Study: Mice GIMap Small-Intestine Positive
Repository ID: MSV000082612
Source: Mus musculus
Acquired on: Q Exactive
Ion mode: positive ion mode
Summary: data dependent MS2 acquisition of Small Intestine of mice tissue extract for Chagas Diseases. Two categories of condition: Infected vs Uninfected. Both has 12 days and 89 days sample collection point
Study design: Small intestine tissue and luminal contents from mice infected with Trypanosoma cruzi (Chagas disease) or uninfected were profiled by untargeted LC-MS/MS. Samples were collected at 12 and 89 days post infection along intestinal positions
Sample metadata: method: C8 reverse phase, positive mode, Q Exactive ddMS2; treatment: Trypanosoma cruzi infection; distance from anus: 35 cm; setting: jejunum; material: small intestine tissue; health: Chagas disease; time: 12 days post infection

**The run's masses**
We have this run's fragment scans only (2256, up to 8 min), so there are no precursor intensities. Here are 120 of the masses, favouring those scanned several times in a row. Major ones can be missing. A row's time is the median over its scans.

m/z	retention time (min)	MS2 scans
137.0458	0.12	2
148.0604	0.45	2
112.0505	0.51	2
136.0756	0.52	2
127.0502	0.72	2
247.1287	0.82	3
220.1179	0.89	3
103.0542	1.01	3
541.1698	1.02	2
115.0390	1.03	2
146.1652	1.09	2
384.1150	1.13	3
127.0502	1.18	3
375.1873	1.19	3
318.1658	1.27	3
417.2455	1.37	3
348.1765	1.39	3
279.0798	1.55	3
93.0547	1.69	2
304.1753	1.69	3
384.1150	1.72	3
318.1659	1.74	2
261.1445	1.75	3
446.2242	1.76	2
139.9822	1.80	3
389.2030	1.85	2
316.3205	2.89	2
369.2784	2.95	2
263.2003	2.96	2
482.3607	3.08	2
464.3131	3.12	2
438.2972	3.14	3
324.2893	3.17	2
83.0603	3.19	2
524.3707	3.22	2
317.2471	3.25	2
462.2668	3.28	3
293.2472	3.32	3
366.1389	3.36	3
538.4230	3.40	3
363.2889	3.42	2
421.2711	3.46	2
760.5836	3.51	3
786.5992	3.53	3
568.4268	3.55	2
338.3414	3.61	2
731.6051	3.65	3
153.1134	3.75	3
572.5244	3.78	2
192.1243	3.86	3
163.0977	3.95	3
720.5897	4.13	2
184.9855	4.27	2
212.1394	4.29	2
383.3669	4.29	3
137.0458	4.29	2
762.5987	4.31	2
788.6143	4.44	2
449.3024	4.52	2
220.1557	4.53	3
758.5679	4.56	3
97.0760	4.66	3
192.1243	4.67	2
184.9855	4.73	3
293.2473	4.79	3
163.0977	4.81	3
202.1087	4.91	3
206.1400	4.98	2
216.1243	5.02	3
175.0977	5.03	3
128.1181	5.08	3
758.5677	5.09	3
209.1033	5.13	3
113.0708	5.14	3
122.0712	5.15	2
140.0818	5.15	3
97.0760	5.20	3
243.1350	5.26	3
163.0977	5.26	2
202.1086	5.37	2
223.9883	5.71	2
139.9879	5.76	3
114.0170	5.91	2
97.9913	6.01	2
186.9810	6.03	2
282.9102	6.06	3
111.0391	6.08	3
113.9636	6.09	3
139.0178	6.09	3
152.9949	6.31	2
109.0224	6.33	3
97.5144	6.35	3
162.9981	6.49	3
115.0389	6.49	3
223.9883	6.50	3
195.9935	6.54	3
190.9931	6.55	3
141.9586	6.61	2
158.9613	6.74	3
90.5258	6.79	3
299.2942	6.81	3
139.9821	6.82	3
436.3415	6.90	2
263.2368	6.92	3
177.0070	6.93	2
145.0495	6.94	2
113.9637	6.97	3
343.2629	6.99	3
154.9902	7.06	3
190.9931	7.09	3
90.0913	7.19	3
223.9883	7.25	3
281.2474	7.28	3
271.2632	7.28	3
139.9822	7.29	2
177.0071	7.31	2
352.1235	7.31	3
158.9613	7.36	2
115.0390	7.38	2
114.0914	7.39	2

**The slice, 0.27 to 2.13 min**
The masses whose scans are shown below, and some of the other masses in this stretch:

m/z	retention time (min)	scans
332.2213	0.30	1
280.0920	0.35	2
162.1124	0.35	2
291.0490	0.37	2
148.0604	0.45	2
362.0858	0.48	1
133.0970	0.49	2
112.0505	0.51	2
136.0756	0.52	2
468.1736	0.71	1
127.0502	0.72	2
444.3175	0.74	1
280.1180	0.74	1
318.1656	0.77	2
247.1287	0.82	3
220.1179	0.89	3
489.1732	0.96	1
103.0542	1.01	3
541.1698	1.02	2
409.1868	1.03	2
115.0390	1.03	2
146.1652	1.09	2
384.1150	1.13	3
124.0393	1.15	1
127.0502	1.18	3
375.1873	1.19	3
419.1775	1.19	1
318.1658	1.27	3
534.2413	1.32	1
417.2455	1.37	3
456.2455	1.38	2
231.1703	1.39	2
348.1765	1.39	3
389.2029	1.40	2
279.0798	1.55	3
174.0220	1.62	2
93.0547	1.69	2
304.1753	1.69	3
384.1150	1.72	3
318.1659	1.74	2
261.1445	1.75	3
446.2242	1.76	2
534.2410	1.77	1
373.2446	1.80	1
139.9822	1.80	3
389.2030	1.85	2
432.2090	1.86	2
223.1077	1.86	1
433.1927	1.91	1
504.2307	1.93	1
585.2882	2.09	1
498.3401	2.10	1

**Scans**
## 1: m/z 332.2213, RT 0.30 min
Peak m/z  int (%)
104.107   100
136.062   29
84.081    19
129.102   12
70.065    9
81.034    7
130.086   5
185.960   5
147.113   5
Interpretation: Fragments with one fitting formula: 136.062 C5H6N5+, 130.086 C6H12NO2+, 129.102 C6H13N2O+, 104.107 C5H14NO+, 84.081 C5H10N+, 81.034 C5H5O+, 70.065 C4H8N+. Often a marker: 136.062 (protonated adenine), 104.107 (choline), 84.081 (lysine or pipecolate immonium); isomers are possible. Formula candidates: C20H30NO3+ 0.37.

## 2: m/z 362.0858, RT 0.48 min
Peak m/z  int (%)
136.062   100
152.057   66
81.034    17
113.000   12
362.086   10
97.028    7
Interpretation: Tentative composition C11H17N5O7P+. Confidence 0.57. Class: Purine nucleotides.
Peak assignments: 362.086 C11H17N5O7P+ precursor; 152.057 C5H6N5O+; 136.062 C5H6N5+; 113.000 CH6O4P+; 97.028 C5H5O2+; 81.034 C5H5O+

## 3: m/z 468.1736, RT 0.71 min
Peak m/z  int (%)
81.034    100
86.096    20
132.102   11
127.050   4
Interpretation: Formula candidates: C17H31N3O10P+ 0.51; C22H27N3NaO7+ 0.45. Top candidate: [M+H]+ of C17H30N3O10P. If C17H31N3O10P+: assigned product ions: 132.102 C6H14NO2+, 127.050 C5H7N2O2+, 86.096 C5H12N+, 81.034 C5H5O+.

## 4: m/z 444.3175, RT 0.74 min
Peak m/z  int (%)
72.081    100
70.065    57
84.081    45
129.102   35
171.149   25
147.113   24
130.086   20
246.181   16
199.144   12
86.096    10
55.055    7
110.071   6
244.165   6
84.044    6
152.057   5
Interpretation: Ion C21H42N5O5+, likely [M+H]+ of C21H41N5O5; structure open. Confidence 0.98. Class: Polypeptides.
Peak assignments: 246.181 C11H24N3O3+; 244.165 C11H22N3O3+; 199.144 C10H19N2O2+; 171.149 C9H19N2O+; 152.057 C5H6N5O+; 147.113 C6H15N2O2+; 130.086 C6H12NO2+; 129.102 C6H13N2O+; 110.071 C5H8N3+; 86.096 C5H12N+; 84.081 C5H10N+; 84.044 C4H6NO+; 72.081 C4H10N+; 70.065 C4H8N+; 55.055 C4H7+
Ranked candidates for C21H41N5O5 [M+H]+: CC(C)C(N)C(=O)NC(C(=O)NC(C(=O)NC(CCCCN)C(=O)O)C(C)C)C(C)C (in silico): 0.16; none of these: 0.84

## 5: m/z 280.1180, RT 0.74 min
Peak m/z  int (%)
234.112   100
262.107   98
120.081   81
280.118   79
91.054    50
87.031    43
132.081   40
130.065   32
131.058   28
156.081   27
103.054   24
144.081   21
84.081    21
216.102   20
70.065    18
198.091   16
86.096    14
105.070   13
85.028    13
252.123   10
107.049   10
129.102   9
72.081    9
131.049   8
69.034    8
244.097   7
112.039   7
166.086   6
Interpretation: Composition C14H18NO5+; not identified further. Confidence 0.99. Class: Carboxylic acids and derivatives.
Peak assignments: 280.118 C14H18NO5+ precursor; 262.107 C14H16NO4+ loss of H2O; 252.123 C13H18NO4+ loss of CO; 244.097 C14H14NO3+ loss of 2 H2O; 234.112 C13H16NO3+ loss of CH2O2; 216.102 C13H14NO2+ loss of CH2O2 + H2O; 198.091 C13H12NO+; 166.086 C9H12NO2+; 156.081 C11H10N+; 144.081 C10H10N+; 132.081 C9H10N+; 131.049 C9H7O+; 130.065 C9H8N+; 120.081 C8H10N+; 112.039 C5H6NO2+; 107.049 C7H7O+; 105.070 C8H9+; 103.054 C8H7+; 91.054 C7H7+; 86.096 C5H12N+; 85.028 C4H5O2+; 84.081 C5H10N+; 72.081 C4H10N+; 70.065 C4H8N+; 69.034 C4H5O+
Ranked candidates for C14H19NO6 [M+H-H2O]+: O=C(O)C(Cc1ccccc1)NCC(=O)C(O)C(O)CO: 0.27; O=C(O)C(Cc1ccccc1)NCC1(O)OCC(O)C1O: 0.11; none of these: 0.62

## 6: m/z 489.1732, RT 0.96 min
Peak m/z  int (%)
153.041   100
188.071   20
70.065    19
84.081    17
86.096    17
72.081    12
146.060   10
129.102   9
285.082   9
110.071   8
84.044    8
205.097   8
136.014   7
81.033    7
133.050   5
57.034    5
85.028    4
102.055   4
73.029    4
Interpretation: Fragments with one fitting formula: 129.102 C6H13N2O+, 110.071 C5H8N3+, 86.096 C5H12N+, 84.081 C5H10N+, 84.044 C4H6NO+, 81.033 C5H5O+, 72.081 C4H10N+, 70.065 C4H8N+. Often a marker: 86.096 (leucine or isoleucine immonium), 84.081 (lysine or pipecolate immonium), 70.065 (proline immonium); isomers are possible.

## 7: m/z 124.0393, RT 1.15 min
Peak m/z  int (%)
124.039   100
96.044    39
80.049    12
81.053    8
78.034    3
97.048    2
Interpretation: Composition C6H6NO2+; not identified further. Confidence 1.00.
Peak assignments: 124.039 C6H6NO2+ precursor; 96.044 C5H6NO+ loss of CO; 80.049 C5H6N+ loss of CO2; 78.034 C5H4N+ loss of CH2O2

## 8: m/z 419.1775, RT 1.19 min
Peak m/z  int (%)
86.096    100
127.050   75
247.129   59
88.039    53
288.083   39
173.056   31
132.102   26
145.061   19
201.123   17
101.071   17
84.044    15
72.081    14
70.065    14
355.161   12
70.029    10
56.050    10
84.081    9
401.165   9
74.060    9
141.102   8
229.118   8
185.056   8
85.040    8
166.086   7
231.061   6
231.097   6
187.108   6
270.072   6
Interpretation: Ion C16H27N4O9+, likely [M+H]+ of C16H26N4O9; structure open. Confidence 1.00. Class: Polypeptides.
Peak assignments: 401.165 C16H25N4O8+ loss of H2O; 355.161 C15H23N4O6+ loss of CH2O2 + H2O; 288.083 C10H14N3O7+; 270.072 C10H12N3O6+; 247.129 C10H19N2O5+; 231.097 C9H15N2O5+; 231.061 C8H11N2O6+; 229.118 C10H17N2O4+; 201.123 C9H17N2O3+; 187.108 C8H15N2O3+; 185.056 C7H9N2O4+; 173.056 C6H9N2O4+; 166.086 C9H12NO2+; 145.061 C5H9N2O3+; 141.102 C7H13N2O+; 132.102 C6H14NO2+; 127.050 C5H7N2O2+; 101.071 C4H9N2O+; 88.039 C3H6NO2+; 86.096 C5H12N+; 85.040 C3H5N2O+; 84.081 C5H10N+; 84.044 C4H6NO+; 74.060 C3H8NO+; 72.081 C4H10N+; 70.065 C4H8N+; 70.029 C3H4NO+; 56.050 C3H6N+
Ranked candidates for C16H26N4O9 [M+H]+: CCC(C)C(NC(=O)C(CC(=O)O)NC(=O)C(CC(=O)O)NC(=O)CN)C(=O)O (in silico): 0.08; CC(C)CC(NC(=O)C(CC(=O)O)NC(=O)C(CC(=O)O)NC(=O)CN)C(=O)O (in silico): 0.06; none of these: 0.86

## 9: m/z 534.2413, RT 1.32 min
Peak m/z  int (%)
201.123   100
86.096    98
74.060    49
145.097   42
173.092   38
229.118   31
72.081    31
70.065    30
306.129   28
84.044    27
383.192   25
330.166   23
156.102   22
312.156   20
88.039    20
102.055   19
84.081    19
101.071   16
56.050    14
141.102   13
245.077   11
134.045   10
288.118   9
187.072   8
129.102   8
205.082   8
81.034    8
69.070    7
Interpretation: Ion C21H36N5O11+, likely [M+H]+ of C21H35N5O11; structure open. Confidence 0.98. Class: Carboxylic acids and derivatives.
Peak assignments: 330.166 C14H24N3O6+; 306.129 C11H20N3O7+; 288.118 C11H18N3O6+; 245.077 C9H13N2O6+; 229.118 C10H17N2O4+; 205.082 C7H13N2O5+; 201.123 C9H17N2O3+; 187.072 C7H11N2O4+; 173.092 C7H13N2O3+; 156.102 C8H14NO2+; 145.097 C6H13N2O2+; 141.102 C7H13N2O+; 134.045 C4H8NO4+; 129.102 C6H13N2O+; 102.055 C4H8NO2+; 101.071 C4H9N2O+; 88.039 C3H6NO2+; 86.096 C5H12N+; 84.081 C5H10N+; 84.044 C4H6NO+; 81.034 C5H5O+; 74.060 C3H8NO+; 72.081 C4H10N+; 70.065 C4H8N+; 69.070 C5H9+; 56.050 C3H6N+
Ranked candidates for C21H35N5O11 [M+H]+: CCC(C)C(NC(=O)C(N)CC(=O)O)C(=O)NC(C(=O)NC(C)C(=O)NC(CC(=O)O)C(=O)O)C(C)O (in silico): 0.17; CC(C)CC(NC(=O)C(N)CC(=O)O)C(=O)NC(C(=O)NC(C)C(=O)NC(CC(=O)O)C(=O)O)C(C)O: 0.06; none of these: 0.77

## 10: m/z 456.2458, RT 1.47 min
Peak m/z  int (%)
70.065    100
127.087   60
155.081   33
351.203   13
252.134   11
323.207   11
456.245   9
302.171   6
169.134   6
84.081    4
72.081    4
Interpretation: Ion C20H34N5O7+, likely [M+H]+ of C20H33N5O7; structure open. Confidence 1.00. Class: Polypeptides.
Peak assignments: 456.245 C20H34N5O7+ precursor; 351.203 C17H27N4O4+; 302.171 C13H24N3O5+; 252.134 C12H18N3O3+; 169.134 C9H17N2O+; 155.081 C7H11N2O2+; 127.087 C6H11N2O+; 84.081 C5H10N+; 72.081 C4H10N+; 70.065 C4H8N+
Ranked candidates for C20H33N5O7 [M+H]+: CC(C)C(NC(=O)C1CCCN1C(=O)C1CCCN1C(=O)CN)C(=O)NC(CO)C(=O)O (in silico): 0.22; none of these: 0.78

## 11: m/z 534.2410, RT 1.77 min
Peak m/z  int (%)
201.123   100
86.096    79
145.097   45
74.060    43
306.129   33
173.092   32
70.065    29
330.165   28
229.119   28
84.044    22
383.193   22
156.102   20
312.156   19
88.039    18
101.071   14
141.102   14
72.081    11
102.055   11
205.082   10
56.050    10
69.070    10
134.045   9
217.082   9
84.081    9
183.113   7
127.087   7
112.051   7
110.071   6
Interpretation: Ion C21H36N5O11+, likely [M+H]+ of C21H35N5O11; structure open. Confidence 0.99. Class: Carboxylic acids and derivatives.
Peak assignments: 383.193 C17H27N4O6+; 330.165 C14H24N3O6+; 312.156 C14H22N3O5+; 306.129 C11H20N3O7+; 229.119 C10H17N2O4+; 217.082 C8H13N2O5+; 205.082 C7H13N2O5+; 201.123 C9H17N2O3+; 183.113 C9H15N2O2+; 173.092 C7H13N2O3+; 156.102 C8H14NO2+; 145.097 C6H13N2O2+; 141.102 C7H13N2O+; 134.045 C4H8NO4+; 127.087 C6H11N2O+; 112.051 C4H6N3O+; 110.071 C5H8N3+; 102.055 C4H8NO2+; 101.071 C4H9N2O+; 88.039 C3H6NO2+; 86.096 C5H12N+; 84.081 C5H10N+; 84.044 C4H6NO+; 74.060 C3H8NO+; 72.081 C4H10N+; 70.065 C4H8N+; 69.070 C5H9+; 56.050 C3H6N+
Ranked candidates for C21H35N5O11 [M+H]+: CCC(C)C(NC(=O)C(N)CC(=O)O)C(=O)NC(C(=O)NC(C)C(=O)NC(CC(=O)O)C(=O)O)C(C)O (in silico): 0.17; CC(C)CC(NC(=O)C(N)CC(=O)O)C(=O)NC(C(=O)NC(C)C(=O)NC(CC(=O)O)C(=O)O)C(C)O: 0.06; none of these: 0.77

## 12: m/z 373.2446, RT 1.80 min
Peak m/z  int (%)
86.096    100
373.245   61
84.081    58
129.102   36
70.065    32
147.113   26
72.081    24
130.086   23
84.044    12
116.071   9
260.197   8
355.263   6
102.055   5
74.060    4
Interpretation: Level 3: related to the [M+H]+ ion of leucylvalyllysine, CC(C)CC(N)C(=O)NC(C(=O)NC(CCCCN)C(=O)O)C(C)C, with +O -H2 (+13.9793 Da). Likely C17H32N4O5, observed as [M+H]+. Treat the relationship as a lead only.
Peak assignments: 373.245 C17H33N4O5+ precursor; 260.197 C12H26N3O3+; 147.113 C6H15N2O2+; 130.086 C6H12NO2+; 129.102 C6H13N2O+; 116.071 C5H10NO2+; 102.055 C4H8NO2+; 86.096 C5H12N+; 84.081 C5H10N+; 84.044 C4H6NO+; 72.081 C4H10N+; 70.065 C4H8N+

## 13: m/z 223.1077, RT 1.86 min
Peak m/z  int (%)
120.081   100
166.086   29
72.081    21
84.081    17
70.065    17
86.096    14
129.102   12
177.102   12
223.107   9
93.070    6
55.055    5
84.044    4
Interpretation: Composition C11H15N2O3+; not identified further. Confidence 1.00. Class: Carboxylic acids and derivatives.
Peak assignments: 223.107 C11H15N2O3+ precursor; 177.102 C10H13N2O+ loss of CH2O2; 166.086 C9H12NO2+ loss of C2H3NO; 120.081 C8H10N+; 93.070 C7H9+; 86.096 C5H12N+; 84.081 C5H10N+; 84.044 C4H6NO+; 72.081 C4H10N+; 70.065 C4H8N+; 55.055 C4H7+

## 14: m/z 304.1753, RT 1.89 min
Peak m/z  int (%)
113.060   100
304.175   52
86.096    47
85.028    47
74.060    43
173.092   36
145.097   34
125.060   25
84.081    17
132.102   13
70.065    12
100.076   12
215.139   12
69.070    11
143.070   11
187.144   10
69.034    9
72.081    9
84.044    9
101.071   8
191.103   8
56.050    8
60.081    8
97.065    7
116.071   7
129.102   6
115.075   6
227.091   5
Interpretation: CAR 7:1;O2, C14H25NO6, [M+H]+; acylcarnitine by its class-specific fragments.
Peak assignments: 304.175 C14H26NO6+ precursor; 227.091 C11H15O5+; 143.070 C7H11O3+; 132.102 C6H14NO2+; 125.060 C7H9O2+; 116.071 C5H10NO2+; 115.075 C6H11O2+; 113.060 C6H9O2+; 100.076 C5H10NO+; 97.065 C6H9O+; 86.096 C5H12N+; 85.028 C4H5O2+; 84.081 C5H10N+; 84.044 C4H6NO+; 74.060 C3H8NO+; 72.081 C4H10N+; 70.065 C4H8N+; 69.070 C5H9+; 69.034 C4H5O+; 60.081 C3H10N+; 56.050 C3H6N+

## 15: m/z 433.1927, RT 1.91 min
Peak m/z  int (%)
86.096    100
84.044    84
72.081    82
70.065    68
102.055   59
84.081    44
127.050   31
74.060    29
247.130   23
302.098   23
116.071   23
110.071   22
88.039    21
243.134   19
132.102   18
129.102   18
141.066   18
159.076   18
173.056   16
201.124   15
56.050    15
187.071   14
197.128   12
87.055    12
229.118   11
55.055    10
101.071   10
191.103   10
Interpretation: Ion C17H29N4O9+, likely [M+H]+ of C17H28N4O9; structure open. Confidence 0.96.
Peak assignments: 302.098 C11H16N3O7+; 243.134 C11H19N2O4+; 229.118 C10H17N2O4+; 201.124 C9H17N2O3+; 197.128 C10H17N2O2+; 191.103 C7H15N2O4+; 187.071 C7H11N2O4+; 173.056 C6H9N2O4+; 159.076 C6H11N2O3+; 141.066 C6H9N2O2+; 132.102 C6H14NO2+; 129.102 C6H13N2O+; 127.050 C5H7N2O2+; 116.071 C5H10NO2+; 110.071 C5H8N3+; 102.055 C4H8NO2+; 101.071 C4H9N2O+; 88.039 C3H6NO2+; 87.055 C3H7N2O+; 86.096 C5H12N+; 84.081 C5H10N+; 84.044 C4H6NO+; 74.060 C3H8NO+; 72.081 C4H10N+; 70.065 C4H8N+; 56.050 C3H6N+; 55.055 C4H7+

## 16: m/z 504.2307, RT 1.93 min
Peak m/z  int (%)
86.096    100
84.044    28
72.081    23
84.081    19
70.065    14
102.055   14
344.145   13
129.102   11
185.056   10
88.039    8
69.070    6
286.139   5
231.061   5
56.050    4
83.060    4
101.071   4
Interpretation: Ion C20H34N5O10+, likely [M+H]+ of C20H33N5O10; structure open. Confidence 0.91.
Peak assignments: 344.145 C14H22N3O7+; 286.139 C12H20N3O5+; 231.061 C8H11N2O6+; 185.056 C7H9N2O4+; 129.102 C6H13N2O+; 102.055 C4H8NO2+; 101.071 C4H9N2O+; 88.039 C3H6NO2+; 86.096 C5H12N+; 84.081 C5H10N+; 84.044 C4H6NO+; 83.060 C4H7N2+; 72.081 C4H10N+; 70.065 C4H8N+; 69.070 C5H9+; 56.050 C3H6N+

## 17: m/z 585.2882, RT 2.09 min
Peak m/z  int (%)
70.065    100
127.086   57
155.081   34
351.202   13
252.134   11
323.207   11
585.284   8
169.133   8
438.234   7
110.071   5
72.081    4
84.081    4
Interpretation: Ion C25H41N6O10+, likely [M+H]+ of C25H40N6O10; structure open. Confidence 0.96. Class: Polypeptides.
Peak assignments: 585.284 C25H41N6O10+ precursor; 252.134 C12H18N3O3+; 169.133 C9H17N2O+; 155.081 C7H11N2O2+; 127.086 C6H11N2O+; 110.071 C5H8N3+; 84.081 C5H10N+; 72.081 C4H10N+; 70.065 C4H8N+
Ranked candidates for C25H40N6O10 [M+H]+: CC(C)C(NC(=O)C1CCCN1C(=O)C1CCCN1C(=O)CN)C(=O)NC(CO)C(=O)NC(CCC(=O)O)C(=O)O (in silico): 0.21; none of these: 0.79

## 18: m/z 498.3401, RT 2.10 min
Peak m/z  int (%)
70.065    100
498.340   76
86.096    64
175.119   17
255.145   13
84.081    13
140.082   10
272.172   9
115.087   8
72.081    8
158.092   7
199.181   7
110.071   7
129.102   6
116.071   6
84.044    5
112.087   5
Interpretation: Composition C23H44N7O5+; not identified further. Confidence 1.00. Class: Polypeptides.
Peak assignments: 498.340 C23H44N7O5+ precursor; 272.172 C11H22N5O3+; 255.145 C11H19N4O3+; 199.181 C11H23N2O+; 175.119 C6H15N4O2+; 158.092 C6H12N3O2+; 140.082 C6H10N3O+; 129.102 C6H13N2O+; 116.071 C5H10NO2+; 115.087 C5H11N2O+; 112.087 C5H10N3+; 110.071 C5H8N3+; 86.096 C5H12N+; 84.081 C5H10N+; 84.044 C4H6NO+; 72.081 C4H10N+; 70.065 C4H8N+

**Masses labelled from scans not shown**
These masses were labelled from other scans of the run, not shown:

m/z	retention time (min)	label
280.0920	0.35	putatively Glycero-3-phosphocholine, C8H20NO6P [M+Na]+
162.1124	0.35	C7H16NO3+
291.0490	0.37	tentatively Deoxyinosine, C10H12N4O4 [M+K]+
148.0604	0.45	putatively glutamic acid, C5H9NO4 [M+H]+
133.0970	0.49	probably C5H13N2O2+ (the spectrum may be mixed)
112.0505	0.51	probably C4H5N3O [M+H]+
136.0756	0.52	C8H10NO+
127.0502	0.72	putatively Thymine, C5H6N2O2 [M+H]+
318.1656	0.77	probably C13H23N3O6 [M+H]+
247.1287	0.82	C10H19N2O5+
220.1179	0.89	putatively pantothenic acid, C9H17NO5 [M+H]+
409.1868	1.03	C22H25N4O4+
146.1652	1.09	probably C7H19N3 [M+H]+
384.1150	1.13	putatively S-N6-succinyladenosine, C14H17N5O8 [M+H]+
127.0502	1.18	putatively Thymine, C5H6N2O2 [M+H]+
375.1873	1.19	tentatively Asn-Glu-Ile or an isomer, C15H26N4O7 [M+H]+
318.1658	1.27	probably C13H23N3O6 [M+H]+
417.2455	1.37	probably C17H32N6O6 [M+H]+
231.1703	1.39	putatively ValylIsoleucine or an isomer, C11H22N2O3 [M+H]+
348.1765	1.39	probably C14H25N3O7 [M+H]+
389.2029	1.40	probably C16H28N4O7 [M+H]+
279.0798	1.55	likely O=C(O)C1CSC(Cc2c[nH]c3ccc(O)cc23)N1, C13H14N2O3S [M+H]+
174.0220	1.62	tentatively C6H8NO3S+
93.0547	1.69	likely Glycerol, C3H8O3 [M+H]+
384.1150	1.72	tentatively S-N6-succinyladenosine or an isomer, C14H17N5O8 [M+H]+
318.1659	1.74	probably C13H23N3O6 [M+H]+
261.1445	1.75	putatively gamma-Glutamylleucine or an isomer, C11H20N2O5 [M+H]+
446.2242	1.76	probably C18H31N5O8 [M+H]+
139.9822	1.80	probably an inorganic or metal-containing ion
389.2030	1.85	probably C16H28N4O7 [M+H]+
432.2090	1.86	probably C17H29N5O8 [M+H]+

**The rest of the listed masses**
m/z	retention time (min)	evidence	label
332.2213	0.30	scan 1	unlabelled
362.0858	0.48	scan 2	tentatively C11H17N5O7P+
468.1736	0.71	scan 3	unlabelled
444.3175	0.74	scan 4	probably C21H41N5O5 [M+H]+
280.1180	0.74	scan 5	C14H18NO5+
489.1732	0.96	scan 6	unlabelled
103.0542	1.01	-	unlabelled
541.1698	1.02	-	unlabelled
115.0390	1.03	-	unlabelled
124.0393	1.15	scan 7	C6H6NO2+
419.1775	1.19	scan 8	probably C16H26N4O9 [M+H]+
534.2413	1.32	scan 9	probably C21H35N5O11 [M+H]+
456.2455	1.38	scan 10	probably C20H33N5O7 [M+H]+
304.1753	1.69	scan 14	CAR 7:1;O2, C14H25NO6 [M+H]+
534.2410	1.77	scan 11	probably C21H35N5O11 [M+H]+
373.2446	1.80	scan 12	probably C17H32N4O5 [M+H]+
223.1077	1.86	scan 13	C11H15N2O3+
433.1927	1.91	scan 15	probably C17H28N4O9 [M+H]+
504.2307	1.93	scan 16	probably C20H33N5O10 [M+H]+
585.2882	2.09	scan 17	probably C25H40N6O10 [M+H]+
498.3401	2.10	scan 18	C23H44N7O5+